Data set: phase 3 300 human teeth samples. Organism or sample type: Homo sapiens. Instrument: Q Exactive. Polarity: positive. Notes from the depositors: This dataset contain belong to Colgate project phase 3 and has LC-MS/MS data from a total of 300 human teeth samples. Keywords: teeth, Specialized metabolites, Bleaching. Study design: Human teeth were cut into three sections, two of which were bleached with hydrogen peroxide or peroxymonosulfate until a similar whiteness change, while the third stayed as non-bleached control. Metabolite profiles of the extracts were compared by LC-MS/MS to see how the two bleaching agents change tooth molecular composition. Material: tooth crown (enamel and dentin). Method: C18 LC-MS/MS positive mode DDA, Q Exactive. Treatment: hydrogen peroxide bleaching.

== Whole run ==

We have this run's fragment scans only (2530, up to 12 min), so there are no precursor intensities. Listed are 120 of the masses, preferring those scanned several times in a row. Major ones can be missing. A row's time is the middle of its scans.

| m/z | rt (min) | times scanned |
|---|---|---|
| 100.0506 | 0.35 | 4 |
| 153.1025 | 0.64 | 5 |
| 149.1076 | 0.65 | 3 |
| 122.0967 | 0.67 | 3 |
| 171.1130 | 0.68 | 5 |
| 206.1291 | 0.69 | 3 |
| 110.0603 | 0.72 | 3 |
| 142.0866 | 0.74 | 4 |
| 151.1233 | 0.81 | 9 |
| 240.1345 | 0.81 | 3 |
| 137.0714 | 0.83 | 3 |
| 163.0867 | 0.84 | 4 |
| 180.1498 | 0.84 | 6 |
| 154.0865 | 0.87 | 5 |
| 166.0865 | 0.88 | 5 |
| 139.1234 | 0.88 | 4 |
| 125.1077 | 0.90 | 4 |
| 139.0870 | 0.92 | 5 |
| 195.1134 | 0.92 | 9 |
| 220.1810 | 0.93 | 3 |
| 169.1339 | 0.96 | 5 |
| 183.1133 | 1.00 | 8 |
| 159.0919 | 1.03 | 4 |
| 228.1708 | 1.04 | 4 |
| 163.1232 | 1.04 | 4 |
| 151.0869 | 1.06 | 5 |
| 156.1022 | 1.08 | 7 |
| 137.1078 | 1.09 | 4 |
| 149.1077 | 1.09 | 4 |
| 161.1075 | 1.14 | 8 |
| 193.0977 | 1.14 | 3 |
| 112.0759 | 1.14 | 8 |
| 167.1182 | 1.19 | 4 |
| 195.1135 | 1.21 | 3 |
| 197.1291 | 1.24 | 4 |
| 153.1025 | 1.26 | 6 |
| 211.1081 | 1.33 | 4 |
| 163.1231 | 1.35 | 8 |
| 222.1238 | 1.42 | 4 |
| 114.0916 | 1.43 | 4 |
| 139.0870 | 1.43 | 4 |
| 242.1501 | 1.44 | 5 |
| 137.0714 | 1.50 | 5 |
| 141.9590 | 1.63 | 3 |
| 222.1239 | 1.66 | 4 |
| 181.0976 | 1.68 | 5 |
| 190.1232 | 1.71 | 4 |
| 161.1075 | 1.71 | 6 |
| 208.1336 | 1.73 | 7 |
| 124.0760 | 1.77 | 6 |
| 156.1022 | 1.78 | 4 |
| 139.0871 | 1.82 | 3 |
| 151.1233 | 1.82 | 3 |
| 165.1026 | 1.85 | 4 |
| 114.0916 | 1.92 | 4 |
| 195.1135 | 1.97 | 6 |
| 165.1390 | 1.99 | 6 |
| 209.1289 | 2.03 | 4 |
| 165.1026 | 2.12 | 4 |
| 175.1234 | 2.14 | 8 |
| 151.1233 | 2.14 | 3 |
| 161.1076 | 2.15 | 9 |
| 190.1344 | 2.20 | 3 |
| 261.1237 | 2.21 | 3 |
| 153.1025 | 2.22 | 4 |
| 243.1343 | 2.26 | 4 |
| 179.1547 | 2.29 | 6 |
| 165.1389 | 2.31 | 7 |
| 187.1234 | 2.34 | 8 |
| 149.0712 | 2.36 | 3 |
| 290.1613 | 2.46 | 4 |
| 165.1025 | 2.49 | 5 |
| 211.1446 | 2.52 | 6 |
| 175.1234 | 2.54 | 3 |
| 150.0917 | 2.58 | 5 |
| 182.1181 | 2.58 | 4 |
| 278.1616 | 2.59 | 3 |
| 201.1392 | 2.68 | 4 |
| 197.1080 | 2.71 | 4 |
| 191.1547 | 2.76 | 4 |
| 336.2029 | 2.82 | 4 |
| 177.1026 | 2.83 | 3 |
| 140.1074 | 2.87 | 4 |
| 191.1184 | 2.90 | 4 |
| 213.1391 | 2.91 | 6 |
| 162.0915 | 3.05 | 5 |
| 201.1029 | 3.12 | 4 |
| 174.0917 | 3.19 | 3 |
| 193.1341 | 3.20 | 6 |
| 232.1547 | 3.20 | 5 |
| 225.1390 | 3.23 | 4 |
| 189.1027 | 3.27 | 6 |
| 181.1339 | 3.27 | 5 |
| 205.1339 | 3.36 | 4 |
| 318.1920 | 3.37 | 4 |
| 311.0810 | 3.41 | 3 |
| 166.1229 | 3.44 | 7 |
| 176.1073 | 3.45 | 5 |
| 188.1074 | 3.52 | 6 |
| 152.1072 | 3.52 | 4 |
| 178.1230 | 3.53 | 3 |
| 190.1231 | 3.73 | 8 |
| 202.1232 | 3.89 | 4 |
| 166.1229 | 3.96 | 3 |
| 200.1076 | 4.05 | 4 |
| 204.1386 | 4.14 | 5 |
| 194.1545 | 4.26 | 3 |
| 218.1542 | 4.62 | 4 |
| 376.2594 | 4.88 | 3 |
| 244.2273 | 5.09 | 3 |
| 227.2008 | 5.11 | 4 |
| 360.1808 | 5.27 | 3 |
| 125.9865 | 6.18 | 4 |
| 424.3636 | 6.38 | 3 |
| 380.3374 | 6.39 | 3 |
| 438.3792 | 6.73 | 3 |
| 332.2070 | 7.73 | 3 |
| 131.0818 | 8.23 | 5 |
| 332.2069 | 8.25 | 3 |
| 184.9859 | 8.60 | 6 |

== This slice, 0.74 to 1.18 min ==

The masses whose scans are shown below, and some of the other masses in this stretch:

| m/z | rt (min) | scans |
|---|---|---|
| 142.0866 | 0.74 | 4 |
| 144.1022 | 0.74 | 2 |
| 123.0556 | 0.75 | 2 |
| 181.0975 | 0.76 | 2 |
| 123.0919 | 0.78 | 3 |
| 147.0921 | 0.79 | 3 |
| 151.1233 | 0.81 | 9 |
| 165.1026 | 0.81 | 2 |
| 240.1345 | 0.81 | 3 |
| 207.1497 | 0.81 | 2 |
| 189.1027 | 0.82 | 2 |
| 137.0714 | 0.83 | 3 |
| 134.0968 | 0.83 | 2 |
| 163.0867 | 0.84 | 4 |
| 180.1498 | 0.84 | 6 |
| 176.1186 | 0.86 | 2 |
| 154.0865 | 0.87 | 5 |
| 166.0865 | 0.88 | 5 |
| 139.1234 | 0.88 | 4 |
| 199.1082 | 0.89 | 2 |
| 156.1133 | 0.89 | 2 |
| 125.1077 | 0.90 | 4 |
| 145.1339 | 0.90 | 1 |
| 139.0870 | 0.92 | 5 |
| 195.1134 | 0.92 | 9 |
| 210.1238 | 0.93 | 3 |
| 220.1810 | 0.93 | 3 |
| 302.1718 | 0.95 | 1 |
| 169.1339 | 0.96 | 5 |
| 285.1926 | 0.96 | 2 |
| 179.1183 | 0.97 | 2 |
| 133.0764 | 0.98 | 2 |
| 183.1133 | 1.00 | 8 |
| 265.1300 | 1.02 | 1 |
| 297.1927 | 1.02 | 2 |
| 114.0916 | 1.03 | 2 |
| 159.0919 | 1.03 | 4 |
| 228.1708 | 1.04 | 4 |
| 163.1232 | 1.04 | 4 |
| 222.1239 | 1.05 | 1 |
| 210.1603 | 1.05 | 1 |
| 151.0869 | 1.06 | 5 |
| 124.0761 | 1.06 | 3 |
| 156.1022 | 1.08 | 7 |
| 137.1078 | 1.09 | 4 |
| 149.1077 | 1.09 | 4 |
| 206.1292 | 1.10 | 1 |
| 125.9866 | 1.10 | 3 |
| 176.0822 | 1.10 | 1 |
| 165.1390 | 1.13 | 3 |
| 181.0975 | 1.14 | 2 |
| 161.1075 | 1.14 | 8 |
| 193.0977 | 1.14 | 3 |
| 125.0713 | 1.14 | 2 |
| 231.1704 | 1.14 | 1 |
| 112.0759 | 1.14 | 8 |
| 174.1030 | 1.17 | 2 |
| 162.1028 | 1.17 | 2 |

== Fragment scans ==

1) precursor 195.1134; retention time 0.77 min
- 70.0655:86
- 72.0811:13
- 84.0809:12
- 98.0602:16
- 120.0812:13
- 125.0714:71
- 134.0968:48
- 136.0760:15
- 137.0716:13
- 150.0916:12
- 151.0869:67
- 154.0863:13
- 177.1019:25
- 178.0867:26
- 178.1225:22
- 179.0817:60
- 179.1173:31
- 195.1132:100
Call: The ion is C10H15N2O2+.
Fragment ions:
  70.0655 = C4H8N+
  72.0811 = C4H10N+
  84.0809 = C5H10N+
  98.0602 = C5H8NO+ (C5H7NO lost)
  120.0812 = C8H10N+ (C2H5NO2 lost)
  125.0714 = C6H9N2O+ (C4H6O lost)
  134.0968 = C9H12N+ (CH3NO2 lost)
  136.0760 = C8H10NO+ (C2H5NO lost)
  137.0716 = C7H9N2O+ (C3H6O lost)
  150.0916 = C9H12NO+ (CH3NO lost)
  151.0869 = C8H11N2O+ (C2H4O lost)
  154.0863 = C8H12NO2+ (C2H3N lost)
  177.1019 = C10H13N2O+ (H2O lost)
  178.0867 = C10H12NO2+ (NH3 lost)
  179.0817 = C9H11N2O2+ (CH4 lost)
  195.1132 = C10H15N2O2+ precursor

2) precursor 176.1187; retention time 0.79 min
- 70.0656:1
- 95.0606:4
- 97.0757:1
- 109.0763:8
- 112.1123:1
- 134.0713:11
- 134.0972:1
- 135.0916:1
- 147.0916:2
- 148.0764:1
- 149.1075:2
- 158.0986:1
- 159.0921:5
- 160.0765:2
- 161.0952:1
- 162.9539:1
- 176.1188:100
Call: The ion is C10H14N3+.
Fragment ions:
  70.0656 = C4H8N+
  95.0606 = C5H7N2+ (C5H7N lost)
  97.0757 = C5H9N2+ (C5H5N lost)
  109.0763 = C6H9N2+ (C4H5N lost)
  134.0713 = C7H8N3+ (C3H6 lost)
  134.0972 = C9H12N+ (CH2N2 lost)
  135.0916 = C8H11N2+ (C2H3N lost)
  147.0916 = C9H11N2+ (CH3N lost)
  149.1075 = C9H13N2+ (HCN lost)
  159.0921 = C10H11N2+ (NH3 lost)
  176.1188 = C10H14N3+ precursor

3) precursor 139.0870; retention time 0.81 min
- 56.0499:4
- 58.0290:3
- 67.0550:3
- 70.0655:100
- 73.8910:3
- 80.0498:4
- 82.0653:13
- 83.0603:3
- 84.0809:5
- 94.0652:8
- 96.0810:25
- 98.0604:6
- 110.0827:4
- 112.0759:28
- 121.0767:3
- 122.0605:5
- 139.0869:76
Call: The ion is C7H11N2O+.
Fragment ions:
  70.0655 = C4H8N+ (C3H3NO lost)
  82.0653 = C5H8N+ (C2H3NO lost)
  84.0809 = C5H10N+ (C2HNO lost)
  94.0652 = C6H8N+ (CH3NO lost)
  96.0810 = C6H10N+ (HNCO lost)
  98.0604 = C5H8NO+ (C2H3N lost)
  112.0759 = C6H10NO+ (HCN lost)
  122.0605 = C7H8NO+ (NH3 lost)
  139.0869 = C7H11N2O+ precursor

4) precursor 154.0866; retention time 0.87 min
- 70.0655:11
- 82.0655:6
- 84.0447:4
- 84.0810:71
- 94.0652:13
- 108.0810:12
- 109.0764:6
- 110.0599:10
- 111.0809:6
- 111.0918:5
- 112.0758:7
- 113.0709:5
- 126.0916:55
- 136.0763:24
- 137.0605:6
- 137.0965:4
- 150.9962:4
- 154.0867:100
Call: The ion is C8H12NO2+.
Fragment ions:
  70.0655 = C4H8N+ (C4H4O2 lost)
  82.0655 = C5H8N+ (C3H4O2 lost)
  84.0447 = C4H6NO+ (C4H6O lost)
  84.0810 = C5H10N+ (C3H2O2 lost)
  94.0652 = C6H8N+ (C2H4O2 lost)
  108.0810 = C7H10N+ (CH2O2 lost)
  110.0599 = C6H8NO+ (C2H4O lost)
  111.0809 = C7H11O+ (HNCO lost)
  112.0758 = C6H10NO+ (C2H2O lost)
  126.0916 = C7H12NO+ (CO lost)
  136.0763 = C8H10NO+ (H2O lost)
  137.0605 = C8H9O2+ (NH3 lost)
  154.0867 = C8H12NO2+ precursor

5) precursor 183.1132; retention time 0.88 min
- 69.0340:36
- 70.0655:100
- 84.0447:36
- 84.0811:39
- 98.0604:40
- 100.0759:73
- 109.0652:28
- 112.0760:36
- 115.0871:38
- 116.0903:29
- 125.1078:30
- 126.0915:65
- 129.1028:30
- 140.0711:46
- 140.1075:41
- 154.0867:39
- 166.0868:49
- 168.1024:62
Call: Best ion formula, uncertain: C9H15N2O2+.
Fragment ions:
  69.0340 = C4H5O+
  70.0655 = C4H8N+
  84.0447 = C4H6NO+ (C5H9NO lost)
  84.0811 = C5H10N+ (C4H5NO2 lost)
  98.0604 = C5H8NO+ (C4H7NO lost)
  100.0759 = C5H10NO+ (C4H5NO lost)
  109.0652 = C7H9O+ (C2H6N2O lost)
  112.0760 = C6H10NO+ (C3H5NO lost)
  115.0871 = C5H11N2O+ (C4H4O lost)
  125.1078 = C7H13N2+ (C2H2O2 lost)
  126.0915 = C7H12NO+ (C2H3NO lost)
  129.1028 = C6H13N2O+ (C3H2O lost)
  140.0711 = C7H10NO2+ (C2H5N lost)
  140.1075 = C8H14NO+ (HNCO lost)
  154.0867 = C8H12NO2+ (CH3N lost)
  166.0868 = C9H12NO2+ (NH3 lost)

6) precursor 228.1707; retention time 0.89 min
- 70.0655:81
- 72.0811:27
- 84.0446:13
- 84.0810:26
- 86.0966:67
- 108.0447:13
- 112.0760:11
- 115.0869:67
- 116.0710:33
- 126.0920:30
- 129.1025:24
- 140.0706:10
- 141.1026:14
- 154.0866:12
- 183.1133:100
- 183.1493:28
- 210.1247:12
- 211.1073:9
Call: Best ion formula, uncertain: C11H22N3O2+.
Fragment ions:
  70.0655 = C4H8N+
  72.0811 = C4H10N+
  84.0446 = C4H6NO+
  84.0810 = C5H10N+
  86.0966 = C5H12N+
  108.0447 = C6H6NO+
  112.0760 = C6H10NO+
  115.0869 = C5H11N2O+
  116.0710 = C5H10NO2+
  126.0920 = C7H12NO+
  129.1025 = C6H13N2O+ (C5H9NO lost)
  140.0706 = C7H10NO2+ (C4H12N2 lost)
  141.1026 = C7H13N2O+ (C4H9NO lost)
  154.0866 = C8H12NO2+ (C3H10N2 lost)
  183.1133 = C9H15N2O2+ (C2H7N lost)
  183.1493 = C10H19N2O+ (CH3NO lost)

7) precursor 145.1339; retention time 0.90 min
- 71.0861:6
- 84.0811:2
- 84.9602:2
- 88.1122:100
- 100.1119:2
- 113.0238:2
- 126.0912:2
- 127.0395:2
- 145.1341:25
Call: Likely formula C7H16N2O ([M+H]+, ion C7H17N2O+). Likely class: Carboxylic acids and derivatives.
Fragment ions:
  71.0861 = C5H11+ (C2H6N2O lost)
  88.1122 = C5H14N+ (C2H3NO lost)
  145.1341 = C7H17N2O+ precursor

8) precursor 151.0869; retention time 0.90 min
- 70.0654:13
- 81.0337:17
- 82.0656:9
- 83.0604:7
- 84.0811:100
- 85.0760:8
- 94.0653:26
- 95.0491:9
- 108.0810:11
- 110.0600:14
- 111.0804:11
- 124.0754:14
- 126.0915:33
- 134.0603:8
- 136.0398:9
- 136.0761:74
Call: The ion is C8H11N2O+. May be an in-source fragment.
Fragment ions:
  70.0654 = C4H8N+ (C4H3NO lost)
  81.0337 = C5H5O+ (C3H6N2 lost)
  82.0656 = C5H8N+ (C3H3NO lost)
  83.0604 = C4H7N2+ (C4H4O lost)
  84.0811 = C5H10N+ (C3HNO lost)
  85.0760 = C4H9N2+ (C4H2O lost)
  94.0653 = C6H8N+ (C2H3NO lost)
  95.0491 = C6H7O+ (C2H4N2 lost)
  108.0810 = C7H10N+ (HNCO lost)
  110.0600 = C6H8NO+ (C2H3N lost)
  111.0804 = C7H11O+ (CN2 lost)
  124.0754 = C7H10NO+ (HCN lost)
  134.0603 = C8H8NO+ (NH3 lost)

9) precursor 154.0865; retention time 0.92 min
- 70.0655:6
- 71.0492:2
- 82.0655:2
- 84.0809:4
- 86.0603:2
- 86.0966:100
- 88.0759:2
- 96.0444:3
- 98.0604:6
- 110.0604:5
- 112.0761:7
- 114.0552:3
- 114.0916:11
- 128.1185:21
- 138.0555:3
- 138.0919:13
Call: The ion is C8H12NO2+.
Fragment ions:
  70.0655 = C4H8N+ (C4H4O2 lost)
  98.0604 = C5H8NO+ (C3H4O lost)
  110.0604 = C6H8NO+ (C2H4O lost)
  112.0761 = C6H10NO+ (C2H2O lost)

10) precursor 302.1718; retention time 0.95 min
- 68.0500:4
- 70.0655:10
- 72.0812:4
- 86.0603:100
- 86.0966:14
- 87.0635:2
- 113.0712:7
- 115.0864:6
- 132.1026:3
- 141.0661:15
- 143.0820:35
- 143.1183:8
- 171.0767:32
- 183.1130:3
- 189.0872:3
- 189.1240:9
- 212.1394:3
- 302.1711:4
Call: Likely formula C13H23N3O5 ([M+H]+, ion C13H24N3O5+). Likely class: Carboxylic acids and derivatives.
Fragment ions:
  68.0500 = C4H6N+
  70.0655 = C4H8N+
  72.0812 = C4H10N+
  86.0603 = C4H8NO+
  86.0966 = C5H12N+
  113.0712 = C5H9N2O+
  115.0864 = C5H11N2O+
  141.0661 = C6H9N2O2+
  143.0820 = C6H11N2O2+
  143.1183 = C7H15N2O+
  171.0767 = C7H11N2O3+
  189.1240 = C8H17N2O3+
  302.1711 = C13H24N3O5+ precursor
Chance of each structure for C13H23N3O5 [M+H]+:
  CC(C)CC(NC(=O)CNC(=O)C1CC(O)CN1)C(=O)O (in silico): 0.10
  CCC(C)C(NC(=O)CNC(=O)C1CC(O)CN1)C(=O)O (in silico): 0.06
  none of these: 0.84

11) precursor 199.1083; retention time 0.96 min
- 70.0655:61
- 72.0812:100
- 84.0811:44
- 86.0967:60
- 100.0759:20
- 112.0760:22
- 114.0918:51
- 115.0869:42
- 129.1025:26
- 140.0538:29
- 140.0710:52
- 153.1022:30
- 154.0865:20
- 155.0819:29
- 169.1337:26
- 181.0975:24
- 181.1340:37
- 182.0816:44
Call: Likely formula C9H14N2O3 ([M+H]+, ion C9H15N2O3+).
Fragment ions:
  70.0655 = C4H8N+
  72.0812 = C4H10N+
  84.0811 = C5H10N+
  86.0967 = C5H12N+
  100.0759 = C5H10NO+ (C4H5NO2 lost)
  112.0760 = C6H10NO+ (C3H5NO2 lost)
  114.0918 = C6H12NO+ (C3H3NO2 lost)
  115.0869 = C5H11N2O+ (C4H4O2 lost)
  129.1025 = C6H13N2O+ (C3H2O2 lost)
  140.0710 = C7H10NO2+ (C2H5NO lost)
  153.1022 = C8H13N2O+ (CH2O2 lost)
  154.0865 = C8H12NO2+ (CH3NO lost)
  155.0819 = C7H11N2O2+ (C2H4O lost)
  181.0975 = C9H13N2O2+ (H2O lost)
  182.0816 = C9H12NO3+ (NH3 lost)

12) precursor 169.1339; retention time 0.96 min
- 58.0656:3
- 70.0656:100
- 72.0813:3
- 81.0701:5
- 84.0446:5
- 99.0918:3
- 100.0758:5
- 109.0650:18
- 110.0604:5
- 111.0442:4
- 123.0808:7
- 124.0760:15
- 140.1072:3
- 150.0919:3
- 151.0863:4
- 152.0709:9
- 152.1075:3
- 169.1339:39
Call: The ion is C9H17N2O+.
Fragment ions:
  70.0656 = C4H8N+ (C5H9NO lost)
  81.0701 = C6H9+ (C3H8N2O lost)
  84.0446 = C4H6NO+ (C5H11N lost)
  100.0758 = C5H10NO+ (C4H7N lost)
  109.0650 = C7H9O+ (C2H8N2 lost)
  110.0604 = C6H8NO+ (C3H9N lost)
  123.0808 = C8H11O+ (CH6N2 lost)
  124.0760 = C7H10NO+ (C2H7N lost)
  169.1339 = C9H17N2O+ precursor

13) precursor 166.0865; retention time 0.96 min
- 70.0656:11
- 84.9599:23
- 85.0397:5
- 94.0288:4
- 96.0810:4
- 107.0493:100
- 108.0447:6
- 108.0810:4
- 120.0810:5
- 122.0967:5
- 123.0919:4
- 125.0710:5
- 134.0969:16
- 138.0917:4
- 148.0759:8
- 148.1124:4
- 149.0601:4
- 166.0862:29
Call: The ion is C9H12NO2+.
Fragment ions:
  70.0656 = C4H8N+ (C5H4O2 lost)
  96.0810 = C6H10N+ (C3H2O2 lost)
  107.0493 = C7H7O+ (C2H5NO lost)
  108.0447 = C6H6NO+ (C3H6O lost)
  108.0810 = C7H10N+ (C2H2O2 lost)
  120.0810 = C8H10N+ (CH2O2 lost)
  122.0967 = C8H12N+ (CO2 lost)
  138.0917 = C8H12NO+ (CO lost)
  148.0759 = C9H10NO+ (H2O lost)
  149.0601 = C9H9O2+ (NH3 lost)
  166.0862 = C9H12NO2+ precursor

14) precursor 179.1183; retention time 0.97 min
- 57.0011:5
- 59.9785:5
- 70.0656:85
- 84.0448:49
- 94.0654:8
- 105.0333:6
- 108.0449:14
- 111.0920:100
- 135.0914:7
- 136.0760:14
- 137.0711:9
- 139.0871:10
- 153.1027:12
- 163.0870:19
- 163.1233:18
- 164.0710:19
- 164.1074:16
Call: The ion is C10H15N2O+. May be an in-source fragment.
Fragment ions:
  70.0656 = C4H8N+
  84.0448 = C4H6NO+ (C6H9N lost)
  94.0654 = C6H8N+ (C4H7NO lost)
  105.0333 = C7H5O+ (C3H10N2 lost)
  108.0449 = C6H6NO+ (C4H9N lost)
  111.0920 = C6H11N2+ (C4H4O lost)
  135.0914 = C8H11N2+ (C2H4O lost)
  136.0760 = C8H10NO+ (C2H5N lost)
  137.0711 = C7H9N2O+ (C3H6 lost)
  139.0871 = C7H11N2O+ (C3H4 lost)
  153.1027 = C8H13N2O+ (C2H2 lost)
  163.0870 = C9H11N2O+ (CH4 lost)

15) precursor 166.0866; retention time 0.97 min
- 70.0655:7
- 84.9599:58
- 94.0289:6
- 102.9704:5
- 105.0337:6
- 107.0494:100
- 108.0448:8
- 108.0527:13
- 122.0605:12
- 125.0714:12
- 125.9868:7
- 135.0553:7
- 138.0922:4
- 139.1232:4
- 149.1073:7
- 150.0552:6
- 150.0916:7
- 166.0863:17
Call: The ion is C9H12NO2+.
Fragment ions:
  70.0655 = C4H8N+ (C5H4O2 lost)
  94.0289 = C5H4NO+ (C4H8O lost)
  105.0337 = C7H5O+ (C2H7NO lost)
  107.0494 = C7H7O+ (C2H5NO lost)
  108.0448 = C6H6NO+ (C3H6O lost)
  122.0605 = C7H8NO+ (C2H4O lost)
  138.0922 = C8H12NO+ (CO lost)
  150.0552 = C8H8NO2+ (CH4 lost)
  166.0863 = C9H12NO2+ precursor

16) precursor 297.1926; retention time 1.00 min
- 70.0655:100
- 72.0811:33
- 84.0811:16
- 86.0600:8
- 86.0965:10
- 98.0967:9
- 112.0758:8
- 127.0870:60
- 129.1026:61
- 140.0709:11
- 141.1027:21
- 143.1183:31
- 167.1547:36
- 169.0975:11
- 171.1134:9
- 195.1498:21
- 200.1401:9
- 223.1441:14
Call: Likely formula C14H24N4O3 ([M+H]+, ion C14H25N4O3+). Likely class: Carboxylic acids and derivatives.
Fragment ions:
  70.0655 = C4H8N+
  72.0811 = C4H10N+
  84.0811 = C5H10N+
  86.0600 = C4H8NO+
  86.0965 = C5H12N+
  98.0967 = C6H12N+
  112.0758 = C6H10NO+
  127.0870 = C6H11N2O+
  129.1026 = C6H13N2O+
  140.0709 = C7H10NO2+
  141.1027 = C7H13N2O+
  143.1183 = C7H15N2O+
  167.1547 = C10H19N2+
  169.0975 = C8H13N2O2+
  171.1134 = C8H15N2O2+
  195.1498 = C11H19N2O+
  200.1401 = C9H18N3O2+ (C5H7NO lost)
  223.1441 = C12H19N2O2+ (C2H6N2O lost)

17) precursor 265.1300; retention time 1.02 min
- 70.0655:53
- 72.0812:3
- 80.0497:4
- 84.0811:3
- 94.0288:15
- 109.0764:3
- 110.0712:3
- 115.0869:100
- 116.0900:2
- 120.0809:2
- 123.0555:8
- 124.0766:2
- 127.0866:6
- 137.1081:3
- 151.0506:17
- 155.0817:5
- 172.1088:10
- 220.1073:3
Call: Likely formula C12H16N4O3 ([M+H]+, ion C12H17N4O3+). Likely class: Carboxylic acids and derivatives.
Fragment ions:
  70.0655 = C4H8N+
  94.0288 = C5H4NO+
  115.0869 = C5H11N2O+
  123.0555 = C6H7N2O+
  127.0866 = C6H11N2O+
  151.0506 = C7H7N2O2+
  155.0817 = C7H11N2O2+
  172.1088 = C7H14N3O2+ (C5H3NO lost)

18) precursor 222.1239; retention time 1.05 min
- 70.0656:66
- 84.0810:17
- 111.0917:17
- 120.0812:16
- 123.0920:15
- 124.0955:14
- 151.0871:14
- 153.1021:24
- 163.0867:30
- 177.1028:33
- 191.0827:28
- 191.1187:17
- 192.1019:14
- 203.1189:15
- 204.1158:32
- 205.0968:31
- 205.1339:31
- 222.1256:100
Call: The ion is C11H16N3O2+.
Fragment ions:
  70.0656 = C4H8N+
  84.0810 = C5H10N+
  111.0917 = C6H11N2+
  120.0812 = C8H10N+
  123.0920 = C7H11N2+ (C4H5NO2 lost)
  151.0871 = C8H11N2O+ (C3H5NO lost)
  153.1021 = C8H13N2O+ (C3H3NO lost)
  163.0867 = C9H11N2O+ (C2H5NO lost)
  177.1028 = C10H13N2O+ (CH3NO lost)
  191.0827 = C10H11N2O2+ (CH5N lost)
  205.0968 = C11H13N2O2+ (NH3 lost)
  222.1256 = C11H16N3O2+ precursor

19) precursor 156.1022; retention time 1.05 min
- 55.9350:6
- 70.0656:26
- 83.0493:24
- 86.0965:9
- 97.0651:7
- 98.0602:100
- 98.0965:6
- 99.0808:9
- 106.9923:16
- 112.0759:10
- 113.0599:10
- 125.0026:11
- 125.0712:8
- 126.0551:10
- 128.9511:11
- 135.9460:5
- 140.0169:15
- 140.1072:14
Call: Likely formula C8H13NO2 ([M+H]+, ion C8H14NO2+).
Fragment ions:
  70.0656 = C4H8N+ (C4H6O2 lost)
  83.0493 = C5H7O+ (C3H7NO lost)
  86.0965 = C5H12N+ (C3H2O2 lost)
  97.0651 = C6H9O+ (C2H5NO lost)
  98.0602 = C5H8NO+ (C3H6O lost)
  98.0965 = C6H12N+ (C2H2O2 lost)
  99.0808 = C6H11O+ (C2H3NO lost)
  112.0759 = C6H10NO+ (C2H4O lost)
  113.0599 = C6H9O2+ (C2H5N lost)
  126.0551 = C6H8NO2+ (C2H6 lost)

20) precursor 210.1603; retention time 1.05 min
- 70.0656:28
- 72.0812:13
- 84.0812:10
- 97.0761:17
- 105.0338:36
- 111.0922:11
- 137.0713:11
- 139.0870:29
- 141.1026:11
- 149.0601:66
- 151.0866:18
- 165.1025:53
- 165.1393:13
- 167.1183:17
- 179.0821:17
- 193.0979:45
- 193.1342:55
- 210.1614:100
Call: Best ion formula, uncertain: C11H20N3O+. Another ion of the same compound would help confirm this.
Fragment ions:
  70.0656 = C4H8N+
  72.0812 = C4H10N+
  84.0812 = C5H10N+
  97.0761 = C5H9N2+
  105.0338 = C7H5O+
  111.0922 = C6H11N2+ (C5H9NO lost)
  137.0713 = C7H9N2O+ (C4H11N lost)
  139.0870 = C7H11N2O+ (C4H9N lost)
  141.1026 = C7H13N2O+ (C4H7N lost)
  151.0866 = C8H11N2O+ (C3H9N lost)
  165.1025 = C9H13N2O+ (C2H7N lost)
  165.1393 = C10H17N2+ (CH3NO lost)
  167.1183 = C9H15N2O+ (C2H5N lost)
  193.1342 = C11H17N2O+ (NH3 lost)
  210.1614 = C11H20N3O+ precursor

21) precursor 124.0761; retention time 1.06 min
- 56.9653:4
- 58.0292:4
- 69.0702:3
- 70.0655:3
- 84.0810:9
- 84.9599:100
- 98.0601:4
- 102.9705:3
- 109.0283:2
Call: Best ion formula, uncertain: C7H10NO+. A better scan would help confirm this. Much of the strong signal is not assigned to this ion.

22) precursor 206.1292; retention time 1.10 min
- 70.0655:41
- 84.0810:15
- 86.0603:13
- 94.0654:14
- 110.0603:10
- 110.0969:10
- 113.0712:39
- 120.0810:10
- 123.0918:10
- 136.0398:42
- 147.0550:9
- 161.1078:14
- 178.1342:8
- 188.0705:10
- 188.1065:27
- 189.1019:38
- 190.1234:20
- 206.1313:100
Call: Precursor loses NH3 to 189.1019, CO to 178.1342, CH3NO to 161.1078, C3H9N to 147.0550. By mass alone: 161.1078 C10H13N2+, 123.0918 C7H11N2+, 120.0810 C8H10N+, 113.0712 C5H9N2O+, 110.0969 C7H12N+, 110.0603 C6H8NO+, 94.0654 C6H8N+, 86.0603 C4H8NO+, 84.0810 C5H10N+, 70.0655 C4H8N+. No confident formula. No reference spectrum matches.

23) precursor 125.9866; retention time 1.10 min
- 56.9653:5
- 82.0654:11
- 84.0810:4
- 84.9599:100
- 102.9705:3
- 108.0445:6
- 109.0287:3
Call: Reads as calcium adduct ion (CaC3H4NO2+).

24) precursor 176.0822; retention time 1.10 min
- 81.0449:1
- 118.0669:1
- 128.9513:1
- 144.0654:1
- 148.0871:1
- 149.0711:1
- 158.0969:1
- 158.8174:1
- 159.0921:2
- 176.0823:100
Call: Best ion formula, uncertain: C9H10N3O+. A better scan would help confirm this.

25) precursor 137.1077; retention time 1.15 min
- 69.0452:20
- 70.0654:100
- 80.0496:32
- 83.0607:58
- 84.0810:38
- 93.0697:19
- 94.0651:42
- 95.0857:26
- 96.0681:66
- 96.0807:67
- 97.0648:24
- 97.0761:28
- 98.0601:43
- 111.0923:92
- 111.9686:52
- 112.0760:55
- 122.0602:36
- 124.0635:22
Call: Best ion formula, uncertain: C8H13N2+.
Fragment ions:
  69.0452 = C3H5N2+ (C5H8 lost)
  70.0654 = C4H8N+ (C4H5N lost)
  80.0496 = C5H6N+ (C3H7N lost)
  83.0607 = C4H7N2+ (C4H6 lost)
  84.0810 = C5H10N+ (C3H3N lost)
  93.0697 = C7H9+ (CH4N2 lost)
  94.0651 = C6H8N+ (C2H5N lost)
  95.0857 = C7H11+ (CH2N2 lost)
  96.0807 = C6H10N+ (C2H3N lost)
  97.0761 = C5H9N2+ (C3H4 lost)
  111.0923 = C6H11N2+ (C2H2 lost)

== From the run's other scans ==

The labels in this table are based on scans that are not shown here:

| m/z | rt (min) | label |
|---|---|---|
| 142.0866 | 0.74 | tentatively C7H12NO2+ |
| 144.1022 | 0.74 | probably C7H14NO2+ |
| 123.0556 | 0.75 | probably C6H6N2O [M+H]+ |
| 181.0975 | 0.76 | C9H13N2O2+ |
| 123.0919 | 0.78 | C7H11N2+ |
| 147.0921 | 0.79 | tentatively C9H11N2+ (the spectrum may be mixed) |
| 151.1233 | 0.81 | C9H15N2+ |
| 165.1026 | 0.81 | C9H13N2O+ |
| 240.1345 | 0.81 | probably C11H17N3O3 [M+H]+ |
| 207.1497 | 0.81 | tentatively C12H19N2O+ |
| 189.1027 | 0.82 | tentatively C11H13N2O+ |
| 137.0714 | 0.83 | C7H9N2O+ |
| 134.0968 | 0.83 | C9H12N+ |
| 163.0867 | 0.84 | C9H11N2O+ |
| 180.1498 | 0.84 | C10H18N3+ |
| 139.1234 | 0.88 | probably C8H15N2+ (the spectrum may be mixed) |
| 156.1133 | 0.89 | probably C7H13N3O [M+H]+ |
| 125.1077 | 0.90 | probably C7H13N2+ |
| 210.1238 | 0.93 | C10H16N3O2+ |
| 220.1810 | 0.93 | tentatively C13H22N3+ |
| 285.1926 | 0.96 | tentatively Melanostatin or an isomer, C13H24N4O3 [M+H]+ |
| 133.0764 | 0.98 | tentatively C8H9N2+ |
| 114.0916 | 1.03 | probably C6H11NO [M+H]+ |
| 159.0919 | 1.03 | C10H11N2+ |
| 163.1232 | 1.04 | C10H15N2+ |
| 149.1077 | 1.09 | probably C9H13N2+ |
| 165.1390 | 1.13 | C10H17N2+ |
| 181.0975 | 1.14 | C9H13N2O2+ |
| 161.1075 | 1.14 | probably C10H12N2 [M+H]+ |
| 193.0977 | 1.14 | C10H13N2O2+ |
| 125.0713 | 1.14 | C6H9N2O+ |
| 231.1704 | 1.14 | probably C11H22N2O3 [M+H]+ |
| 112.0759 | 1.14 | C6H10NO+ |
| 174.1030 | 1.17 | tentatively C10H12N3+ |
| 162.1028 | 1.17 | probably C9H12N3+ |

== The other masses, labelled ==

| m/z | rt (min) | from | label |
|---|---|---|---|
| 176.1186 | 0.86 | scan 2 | C10H14N3+ |
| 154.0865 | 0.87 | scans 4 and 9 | C8H12NO2+ |
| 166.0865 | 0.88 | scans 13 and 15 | C9H12NO2+ |
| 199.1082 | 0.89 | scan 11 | probably C9H14N2O3 [M+H]+ |
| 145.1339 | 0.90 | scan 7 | probably C7H16N2O [M+H]+ |
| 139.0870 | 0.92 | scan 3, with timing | probably [M+H-NH3]+ of the molecule that gives 156.1133 (C7H13N3O) |
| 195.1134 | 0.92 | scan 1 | C10H15N2O2+ |
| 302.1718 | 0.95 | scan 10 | probably C13H23N3O5 [M+H]+ |
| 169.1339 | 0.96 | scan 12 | C9H17N2O+ |
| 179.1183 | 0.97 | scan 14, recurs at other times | C10H15N2O+ (perhaps background, or a peak's tail) |
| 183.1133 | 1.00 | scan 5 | tentatively C9H15N2O2+ |
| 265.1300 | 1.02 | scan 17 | probably C12H16N4O3 [M+H]+ |
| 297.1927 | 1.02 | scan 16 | probably C14H24N4O3 [M+H]+ |
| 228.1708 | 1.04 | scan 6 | tentatively C11H22N3O2+ |
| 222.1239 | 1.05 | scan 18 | C11H16N3O2+ |
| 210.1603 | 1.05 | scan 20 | tentatively C11H20N3O+ |
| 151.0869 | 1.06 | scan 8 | C8H11N2O+ |
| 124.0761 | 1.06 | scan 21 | tentatively C7H10NO+ (the spectrum may be mixed) |
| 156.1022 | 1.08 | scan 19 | probably C8H13NO2 [M+H]+ |
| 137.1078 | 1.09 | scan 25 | tentatively C8H13N2+ |
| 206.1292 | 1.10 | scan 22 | unlabelled |
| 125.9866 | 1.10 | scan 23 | probably a calcium adduct ion |
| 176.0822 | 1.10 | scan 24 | tentatively C9H10N3O+ |

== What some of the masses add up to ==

- At 0.89 min, 2 masses probably come from one molecule, C7H13N3O: 156.1133 [M+H]+ and 139.0870 [M+H-NH3]+.